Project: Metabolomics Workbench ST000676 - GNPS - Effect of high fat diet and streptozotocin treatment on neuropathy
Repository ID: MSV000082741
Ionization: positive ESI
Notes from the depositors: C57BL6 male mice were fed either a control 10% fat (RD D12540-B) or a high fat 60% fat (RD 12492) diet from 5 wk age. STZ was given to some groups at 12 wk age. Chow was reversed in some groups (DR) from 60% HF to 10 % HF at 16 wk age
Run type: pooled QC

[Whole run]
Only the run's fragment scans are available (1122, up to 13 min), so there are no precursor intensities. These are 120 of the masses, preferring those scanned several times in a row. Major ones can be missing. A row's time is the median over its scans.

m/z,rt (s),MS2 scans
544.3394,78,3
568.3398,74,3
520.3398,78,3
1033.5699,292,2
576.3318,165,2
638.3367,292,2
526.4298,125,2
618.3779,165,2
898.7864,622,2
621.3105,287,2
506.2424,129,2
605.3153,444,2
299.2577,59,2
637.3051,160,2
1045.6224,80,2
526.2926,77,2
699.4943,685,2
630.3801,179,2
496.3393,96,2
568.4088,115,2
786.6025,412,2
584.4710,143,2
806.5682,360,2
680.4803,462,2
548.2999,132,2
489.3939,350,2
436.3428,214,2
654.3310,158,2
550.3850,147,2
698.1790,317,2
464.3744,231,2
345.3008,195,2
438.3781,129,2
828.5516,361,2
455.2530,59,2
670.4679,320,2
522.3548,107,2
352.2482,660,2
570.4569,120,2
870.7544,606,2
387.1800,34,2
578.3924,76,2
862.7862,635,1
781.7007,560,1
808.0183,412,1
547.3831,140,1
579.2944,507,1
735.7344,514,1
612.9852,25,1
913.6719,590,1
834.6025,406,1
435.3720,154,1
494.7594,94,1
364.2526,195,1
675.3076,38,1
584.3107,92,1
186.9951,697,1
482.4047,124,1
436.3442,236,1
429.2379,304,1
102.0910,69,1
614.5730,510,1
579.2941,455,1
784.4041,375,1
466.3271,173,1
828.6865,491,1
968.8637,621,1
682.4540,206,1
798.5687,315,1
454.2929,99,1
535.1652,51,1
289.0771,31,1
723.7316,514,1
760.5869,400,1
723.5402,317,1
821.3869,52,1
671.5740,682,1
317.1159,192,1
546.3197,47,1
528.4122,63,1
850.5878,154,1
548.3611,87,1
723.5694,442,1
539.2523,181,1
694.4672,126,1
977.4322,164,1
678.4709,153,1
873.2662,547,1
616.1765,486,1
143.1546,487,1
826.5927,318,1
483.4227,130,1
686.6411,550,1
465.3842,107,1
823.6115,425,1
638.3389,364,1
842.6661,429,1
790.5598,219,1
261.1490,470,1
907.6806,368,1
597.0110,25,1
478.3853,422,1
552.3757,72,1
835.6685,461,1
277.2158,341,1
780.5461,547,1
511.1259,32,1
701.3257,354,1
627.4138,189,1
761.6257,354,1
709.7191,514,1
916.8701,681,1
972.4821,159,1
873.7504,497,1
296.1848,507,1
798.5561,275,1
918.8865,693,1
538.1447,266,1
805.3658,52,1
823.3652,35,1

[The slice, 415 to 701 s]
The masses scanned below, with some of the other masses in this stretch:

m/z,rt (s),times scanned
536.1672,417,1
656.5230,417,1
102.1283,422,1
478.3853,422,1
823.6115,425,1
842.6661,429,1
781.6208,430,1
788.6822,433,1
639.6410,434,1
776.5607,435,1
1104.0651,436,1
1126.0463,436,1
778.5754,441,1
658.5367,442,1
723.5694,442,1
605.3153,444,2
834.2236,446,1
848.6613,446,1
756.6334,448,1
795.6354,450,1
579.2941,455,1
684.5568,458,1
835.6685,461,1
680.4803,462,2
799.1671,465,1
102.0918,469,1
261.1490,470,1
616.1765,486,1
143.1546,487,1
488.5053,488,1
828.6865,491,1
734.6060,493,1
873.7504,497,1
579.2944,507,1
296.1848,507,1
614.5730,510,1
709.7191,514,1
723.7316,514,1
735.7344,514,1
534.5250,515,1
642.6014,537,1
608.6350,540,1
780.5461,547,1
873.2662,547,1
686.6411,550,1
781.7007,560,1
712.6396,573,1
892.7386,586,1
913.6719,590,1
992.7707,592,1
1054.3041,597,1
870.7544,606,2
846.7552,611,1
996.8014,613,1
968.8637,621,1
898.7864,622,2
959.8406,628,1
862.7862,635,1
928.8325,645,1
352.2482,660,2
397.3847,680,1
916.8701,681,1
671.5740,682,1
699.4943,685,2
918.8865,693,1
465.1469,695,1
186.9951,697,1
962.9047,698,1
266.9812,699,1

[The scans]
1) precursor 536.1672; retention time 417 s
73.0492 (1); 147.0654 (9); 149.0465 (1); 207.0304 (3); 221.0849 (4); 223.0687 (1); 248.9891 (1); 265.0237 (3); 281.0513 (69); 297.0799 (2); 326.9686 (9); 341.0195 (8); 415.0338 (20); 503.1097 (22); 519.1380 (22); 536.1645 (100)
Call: Reads as siloxane background ion.

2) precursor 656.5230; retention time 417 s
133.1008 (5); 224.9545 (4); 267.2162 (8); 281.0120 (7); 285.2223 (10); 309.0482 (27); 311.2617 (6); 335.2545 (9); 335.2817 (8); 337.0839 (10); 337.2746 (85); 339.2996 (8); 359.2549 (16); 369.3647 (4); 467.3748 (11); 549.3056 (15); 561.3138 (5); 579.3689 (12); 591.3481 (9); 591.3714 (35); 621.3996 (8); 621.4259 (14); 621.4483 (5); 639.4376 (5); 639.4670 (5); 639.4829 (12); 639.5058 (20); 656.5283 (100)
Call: Ion formula probably C41H70NO5+.

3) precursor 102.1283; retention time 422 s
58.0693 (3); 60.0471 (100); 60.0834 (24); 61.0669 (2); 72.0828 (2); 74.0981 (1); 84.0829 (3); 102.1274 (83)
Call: Ion formula probably C6H16N+. Much of the strong signal is not assigned to this ion.

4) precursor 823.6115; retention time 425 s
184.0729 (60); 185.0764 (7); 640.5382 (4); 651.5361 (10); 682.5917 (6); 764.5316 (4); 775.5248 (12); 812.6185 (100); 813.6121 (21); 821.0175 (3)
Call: Ion formula probably C45H89KN2O6P+. Another ion of the same compound would help confirm this.

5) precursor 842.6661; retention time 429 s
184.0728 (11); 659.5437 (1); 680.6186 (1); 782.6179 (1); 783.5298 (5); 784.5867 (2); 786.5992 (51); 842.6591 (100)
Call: Ion C48H93NO8P+, likely [M+H]+ of C48H92NO8P; structure open.
Fragment ions:
- 184.0728 C5H15NO4P+
- 786.5992 C44H85NO8P+
- 842.6591 C48H93NO8P+ precursor

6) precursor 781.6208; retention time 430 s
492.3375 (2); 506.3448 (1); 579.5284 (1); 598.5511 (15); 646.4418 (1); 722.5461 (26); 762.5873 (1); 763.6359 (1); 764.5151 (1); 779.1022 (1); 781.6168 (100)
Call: Ion C43H87N2NaO6P+, likely [M+Na]+ of C43H87N2O6P; structure open.
Fragment ions:
- 722.5461 C40H78NNaO6P+
- 781.6168 C43H87N2NaO6P+ precursor

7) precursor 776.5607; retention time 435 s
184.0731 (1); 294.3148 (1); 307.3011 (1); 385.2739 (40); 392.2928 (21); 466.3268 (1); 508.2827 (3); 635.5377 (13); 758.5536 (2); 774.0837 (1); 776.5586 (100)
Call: Tentatively the lipid PE O-40:7 (C45H78NO7P, [M+H]+).
Fragment ions:
- 385.2739 C25H37O3+
- 508.2827 C27H43NO6P+
- 776.5586 C45H79NO7P+ precursor

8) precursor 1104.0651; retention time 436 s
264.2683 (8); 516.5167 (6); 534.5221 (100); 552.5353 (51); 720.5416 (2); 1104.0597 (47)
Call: Ion formula probably C70H139N2O6+. Much of the strong signal is not assigned to this ion.

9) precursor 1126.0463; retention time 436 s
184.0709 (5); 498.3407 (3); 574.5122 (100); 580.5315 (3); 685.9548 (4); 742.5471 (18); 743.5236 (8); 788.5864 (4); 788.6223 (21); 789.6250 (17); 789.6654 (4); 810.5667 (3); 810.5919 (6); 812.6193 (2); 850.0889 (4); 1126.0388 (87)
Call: Ion formula probably C70H138N2NaO6+. Another ion of the same compound would help confirm this. Much of the strong signal is not assigned to this ion.

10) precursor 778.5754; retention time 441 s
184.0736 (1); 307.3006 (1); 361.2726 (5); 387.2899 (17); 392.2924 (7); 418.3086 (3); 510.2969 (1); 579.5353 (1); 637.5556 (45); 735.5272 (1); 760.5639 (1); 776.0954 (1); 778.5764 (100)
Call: Tentatively the lipid PE O-40:6 (C45H80NO7P, [M+H]+).
Fragment ions:
- 361.2726 C23H37O3+
- 387.2899 C25H39O3+
- 637.5556 C43H73O3+
- 778.5764 C45H81NO7P+ precursor

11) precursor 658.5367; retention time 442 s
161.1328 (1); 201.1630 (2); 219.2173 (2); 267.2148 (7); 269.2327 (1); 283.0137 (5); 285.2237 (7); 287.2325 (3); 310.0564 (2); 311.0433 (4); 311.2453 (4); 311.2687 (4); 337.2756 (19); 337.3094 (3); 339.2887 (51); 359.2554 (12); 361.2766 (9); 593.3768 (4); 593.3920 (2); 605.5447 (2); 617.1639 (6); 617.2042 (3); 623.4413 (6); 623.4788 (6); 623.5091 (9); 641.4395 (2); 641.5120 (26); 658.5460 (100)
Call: Mass differences fit NH3 to 641.5120. Formula candidates: C36H72N3O7+, score 0.69. If right, neutral C36H68N2O7, [M+NH4]+. Under C36H72N3O7+: fragment formulas: 641.5120 C36H69N2O7+, 359.2554 C18H35N2O5+, 339.2887 C21H39O3+, 337.3094 C22H41O2+, 311.2687 C18H35N2O2+, 287.2325 C15H31N2O3+, 201.1630 C15H21+. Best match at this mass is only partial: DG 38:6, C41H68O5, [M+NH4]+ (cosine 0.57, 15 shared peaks).

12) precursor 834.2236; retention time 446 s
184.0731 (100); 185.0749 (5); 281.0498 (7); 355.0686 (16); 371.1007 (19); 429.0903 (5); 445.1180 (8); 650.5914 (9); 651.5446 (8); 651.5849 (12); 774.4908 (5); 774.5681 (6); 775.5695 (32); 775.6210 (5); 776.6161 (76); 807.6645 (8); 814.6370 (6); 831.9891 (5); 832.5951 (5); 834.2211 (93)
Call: Reads as siloxane background ion. This scan alone may not settle the call.

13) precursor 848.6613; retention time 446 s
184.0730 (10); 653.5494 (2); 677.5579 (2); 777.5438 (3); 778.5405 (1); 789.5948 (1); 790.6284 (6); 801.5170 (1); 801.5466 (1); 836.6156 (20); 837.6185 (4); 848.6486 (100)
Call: Ion formula probably C47H92N3NaO6P+. Another ion of the same compound would help confirm this.

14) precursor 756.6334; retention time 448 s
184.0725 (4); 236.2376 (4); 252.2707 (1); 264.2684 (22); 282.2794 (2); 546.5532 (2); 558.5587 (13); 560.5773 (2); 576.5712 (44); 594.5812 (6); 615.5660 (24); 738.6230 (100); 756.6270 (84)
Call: Mass differences fit H2O to 738.6230, C6H12O6 to 576.5712. Formula candidates: C42H87NNaO8+, score 0.12. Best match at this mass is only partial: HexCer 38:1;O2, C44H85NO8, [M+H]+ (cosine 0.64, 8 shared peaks).

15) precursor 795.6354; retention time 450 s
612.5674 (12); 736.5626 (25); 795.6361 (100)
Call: Ion C44H89N2NaO6P+, likely [M+Na]+ of C44H89N2O6P; structure open.
Fragment ions:
- 736.5626 C41H80NNaO6P+
- 795.6361 C44H89N2NaO6P+ precursor

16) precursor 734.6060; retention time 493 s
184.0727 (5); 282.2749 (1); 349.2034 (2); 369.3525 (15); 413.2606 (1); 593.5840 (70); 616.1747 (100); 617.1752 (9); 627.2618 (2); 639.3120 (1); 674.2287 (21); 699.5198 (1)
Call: The ion is C41H85NO7P+.

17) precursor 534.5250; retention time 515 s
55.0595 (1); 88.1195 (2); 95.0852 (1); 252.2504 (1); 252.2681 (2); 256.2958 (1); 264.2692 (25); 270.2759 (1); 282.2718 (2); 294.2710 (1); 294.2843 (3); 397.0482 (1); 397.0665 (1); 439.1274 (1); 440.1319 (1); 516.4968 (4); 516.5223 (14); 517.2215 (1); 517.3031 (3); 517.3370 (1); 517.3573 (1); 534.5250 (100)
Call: ceramide; Cer 18:1;O2/17:0; C35H69NO3; [M+H-H2O]+. Double-bond positions are not determined.
Fragment ions:
- 252.2681 C17H34N+
- 264.2692 C18H34N+
- 534.5250 C35H68NO2+ precursor

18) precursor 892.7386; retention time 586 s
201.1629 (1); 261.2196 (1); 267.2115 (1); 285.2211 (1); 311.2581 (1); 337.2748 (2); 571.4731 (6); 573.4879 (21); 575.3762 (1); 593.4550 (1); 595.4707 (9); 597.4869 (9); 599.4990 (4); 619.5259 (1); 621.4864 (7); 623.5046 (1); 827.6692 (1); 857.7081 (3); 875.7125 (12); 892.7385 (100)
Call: Level 3: TG 54:8 | C57H94O6 | [M+NH4]+.
Fragment ions:
- 285.2211 C20H29O+
- 311.2581 C19H35O3+
- 337.2748 C21H37O3+
- 571.4731 C37H63O4+
- 573.4879 C37H65O4+
- 595.4707 C39H63O4+
- 597.4869 C39H65O4+
- 621.4864 C41H65O4+
- 623.5046 C41H67O4+
- 875.7125 C57H95O6+
- 892.7385 C57H98NO6+ precursor

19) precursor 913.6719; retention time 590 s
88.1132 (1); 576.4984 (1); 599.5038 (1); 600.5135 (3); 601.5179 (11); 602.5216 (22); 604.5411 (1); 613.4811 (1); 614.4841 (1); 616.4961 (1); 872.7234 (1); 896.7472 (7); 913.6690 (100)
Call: Elutes with scan 18, and the two masses fit one molecule, C57H94O6, as [M+NH4]+ there and [M+K]+ here. The ion is then C57H94KO6+.
Fragment ions:
- 599.5038 C39H67O4+
- 600.5135 C39H68O4+•
- 601.5179 C39H69O4+
- 602.5216 C41H71K+•
- 913.6690 C57H94KO6+ precursor

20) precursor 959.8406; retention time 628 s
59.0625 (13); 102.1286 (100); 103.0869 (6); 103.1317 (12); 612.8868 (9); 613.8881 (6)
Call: Fragments with one fitting formula: 103.0869 C4H11N2O+, 102.1286 C6H16N+.

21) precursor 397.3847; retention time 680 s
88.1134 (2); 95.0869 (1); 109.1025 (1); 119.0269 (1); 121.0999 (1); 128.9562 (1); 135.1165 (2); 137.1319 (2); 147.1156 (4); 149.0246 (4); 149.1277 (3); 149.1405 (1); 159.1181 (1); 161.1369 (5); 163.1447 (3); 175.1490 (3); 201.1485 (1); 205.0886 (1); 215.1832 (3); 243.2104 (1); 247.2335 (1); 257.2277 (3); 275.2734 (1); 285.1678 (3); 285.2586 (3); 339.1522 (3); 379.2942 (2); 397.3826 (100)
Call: Ion formula probably C29H49+. This scan alone may not settle the call.

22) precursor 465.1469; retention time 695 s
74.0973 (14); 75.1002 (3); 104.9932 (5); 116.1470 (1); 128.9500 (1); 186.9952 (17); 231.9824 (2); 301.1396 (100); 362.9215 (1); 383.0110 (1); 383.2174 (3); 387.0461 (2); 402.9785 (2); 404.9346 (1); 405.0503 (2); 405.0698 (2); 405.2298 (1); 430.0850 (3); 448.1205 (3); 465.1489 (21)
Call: Fragments with one fitting formula: 74.0973 C4H12N+. Formula candidates: C16H25N4O12+, score 0.38.

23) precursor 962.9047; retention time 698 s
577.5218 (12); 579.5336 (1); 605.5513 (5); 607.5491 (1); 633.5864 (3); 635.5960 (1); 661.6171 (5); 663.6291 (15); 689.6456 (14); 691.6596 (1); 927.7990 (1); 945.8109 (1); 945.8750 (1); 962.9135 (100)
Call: Ion formula probably C61H120NO6+.
Fragment ions:
- 577.5218 C37H69O4+
- 579.5336 C37H71O4+
- 605.5513 C39H73O4+
- 635.5960 C41H79O4+
- 661.6171 C43H81O4+
- 663.6291 C43H83O4+
- 689.6456 C45H85O4+
- 691.6596 C45H87O4+
- 962.9135 C61H120NO6+ precursor

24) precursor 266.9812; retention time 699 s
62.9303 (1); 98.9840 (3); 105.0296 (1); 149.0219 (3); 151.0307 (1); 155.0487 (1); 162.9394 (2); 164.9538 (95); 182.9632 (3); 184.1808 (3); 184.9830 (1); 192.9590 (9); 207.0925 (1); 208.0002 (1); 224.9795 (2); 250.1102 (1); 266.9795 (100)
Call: Reads as inorganic or metal-containing ion.

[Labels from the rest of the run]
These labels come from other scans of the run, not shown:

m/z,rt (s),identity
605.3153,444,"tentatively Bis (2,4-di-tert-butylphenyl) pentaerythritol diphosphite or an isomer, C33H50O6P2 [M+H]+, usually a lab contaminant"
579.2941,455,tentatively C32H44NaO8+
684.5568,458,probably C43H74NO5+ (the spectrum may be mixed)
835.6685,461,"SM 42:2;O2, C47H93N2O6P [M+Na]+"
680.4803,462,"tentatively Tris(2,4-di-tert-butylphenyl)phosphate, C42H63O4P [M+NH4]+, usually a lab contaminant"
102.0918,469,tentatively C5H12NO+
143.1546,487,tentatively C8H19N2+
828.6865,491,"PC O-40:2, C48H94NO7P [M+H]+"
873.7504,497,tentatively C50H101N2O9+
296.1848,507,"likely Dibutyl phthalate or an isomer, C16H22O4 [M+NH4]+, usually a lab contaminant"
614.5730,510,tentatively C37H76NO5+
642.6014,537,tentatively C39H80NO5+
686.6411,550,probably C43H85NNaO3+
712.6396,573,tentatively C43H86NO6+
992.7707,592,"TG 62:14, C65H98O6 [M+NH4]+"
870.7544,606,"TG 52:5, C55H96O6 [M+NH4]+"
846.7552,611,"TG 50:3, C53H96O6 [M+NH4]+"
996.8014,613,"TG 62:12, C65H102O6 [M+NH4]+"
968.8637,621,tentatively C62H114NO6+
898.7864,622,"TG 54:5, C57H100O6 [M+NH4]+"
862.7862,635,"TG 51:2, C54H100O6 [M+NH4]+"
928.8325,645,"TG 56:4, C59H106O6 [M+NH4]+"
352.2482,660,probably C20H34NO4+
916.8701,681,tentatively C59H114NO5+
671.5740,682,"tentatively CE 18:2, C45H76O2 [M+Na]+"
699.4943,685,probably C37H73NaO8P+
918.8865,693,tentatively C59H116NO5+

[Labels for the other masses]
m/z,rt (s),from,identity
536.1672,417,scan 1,probably a siloxane background ion
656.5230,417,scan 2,tentatively C41H70NO5+
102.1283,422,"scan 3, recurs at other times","tentatively C6H16N+ (the spectrum may be mixed) (perhaps background, or a peak's tail)"
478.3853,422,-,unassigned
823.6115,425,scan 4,tentatively C45H89KN2O6P+
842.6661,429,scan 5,probably C48H92NO8P [M+H]+
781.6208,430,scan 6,probably C43H87N2O6P [M+Na]+
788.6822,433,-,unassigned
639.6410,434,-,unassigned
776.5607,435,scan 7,"tentatively PE O-40:7, C45H78NO7P [M+H]+"
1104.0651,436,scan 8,tentatively C70H139N2O6+ (the spectrum may be mixed)
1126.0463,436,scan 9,tentatively C70H138N2NaO6+ (the spectrum may be mixed)
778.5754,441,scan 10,"tentatively PE O-40:6, C45H80NO7P [M+H]+"
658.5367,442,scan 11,unassigned
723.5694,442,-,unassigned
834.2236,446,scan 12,probably a siloxane background ion
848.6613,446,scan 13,tentatively C47H92N3NaO6P+
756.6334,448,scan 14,unassigned
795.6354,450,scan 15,probably C44H89N2O6P [M+Na]+
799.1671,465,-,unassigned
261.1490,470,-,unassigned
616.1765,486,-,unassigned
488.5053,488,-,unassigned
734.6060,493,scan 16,probably C41H85NO7P+
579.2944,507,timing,"probably [2M+Na]+ of the molecule that gives 296.1848 (likely Dibutyl phthalate or an isomer), usually a lab contaminant"
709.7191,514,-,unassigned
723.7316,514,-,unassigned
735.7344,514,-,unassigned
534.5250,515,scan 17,"Cer 18:1;O2/17:0, C35H69NO3 [M+H-H2O]+"
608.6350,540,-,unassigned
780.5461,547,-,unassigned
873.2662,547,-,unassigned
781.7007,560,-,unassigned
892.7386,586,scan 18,"TG 54:8, C57H94O6 [M+NH4]+"
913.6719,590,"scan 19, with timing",probably [M+K]+ of the molecule that gives 892.7386 (TG 54:8)
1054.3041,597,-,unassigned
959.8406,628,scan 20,unassigned
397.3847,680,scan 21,tentatively C29H49+
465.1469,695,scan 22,unassigned
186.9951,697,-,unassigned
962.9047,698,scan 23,tentatively C61H120NO6+
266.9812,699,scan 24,probably an inorganic or metal-containing ion

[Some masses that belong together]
- At 507 s, 2 masses probably come from one molecule, likely Dibutyl phthalate or an isomer (C16H22O4), usually a lab contaminant: 296.1848 [M+NH4]+ and 579.2944 [2M+Na]+.
- At 586 s, 2 masses probably come from one molecule, TG 54:8 (C57H94O6): 892.7386 [M+NH4]+ and 913.6719 [M+K]+.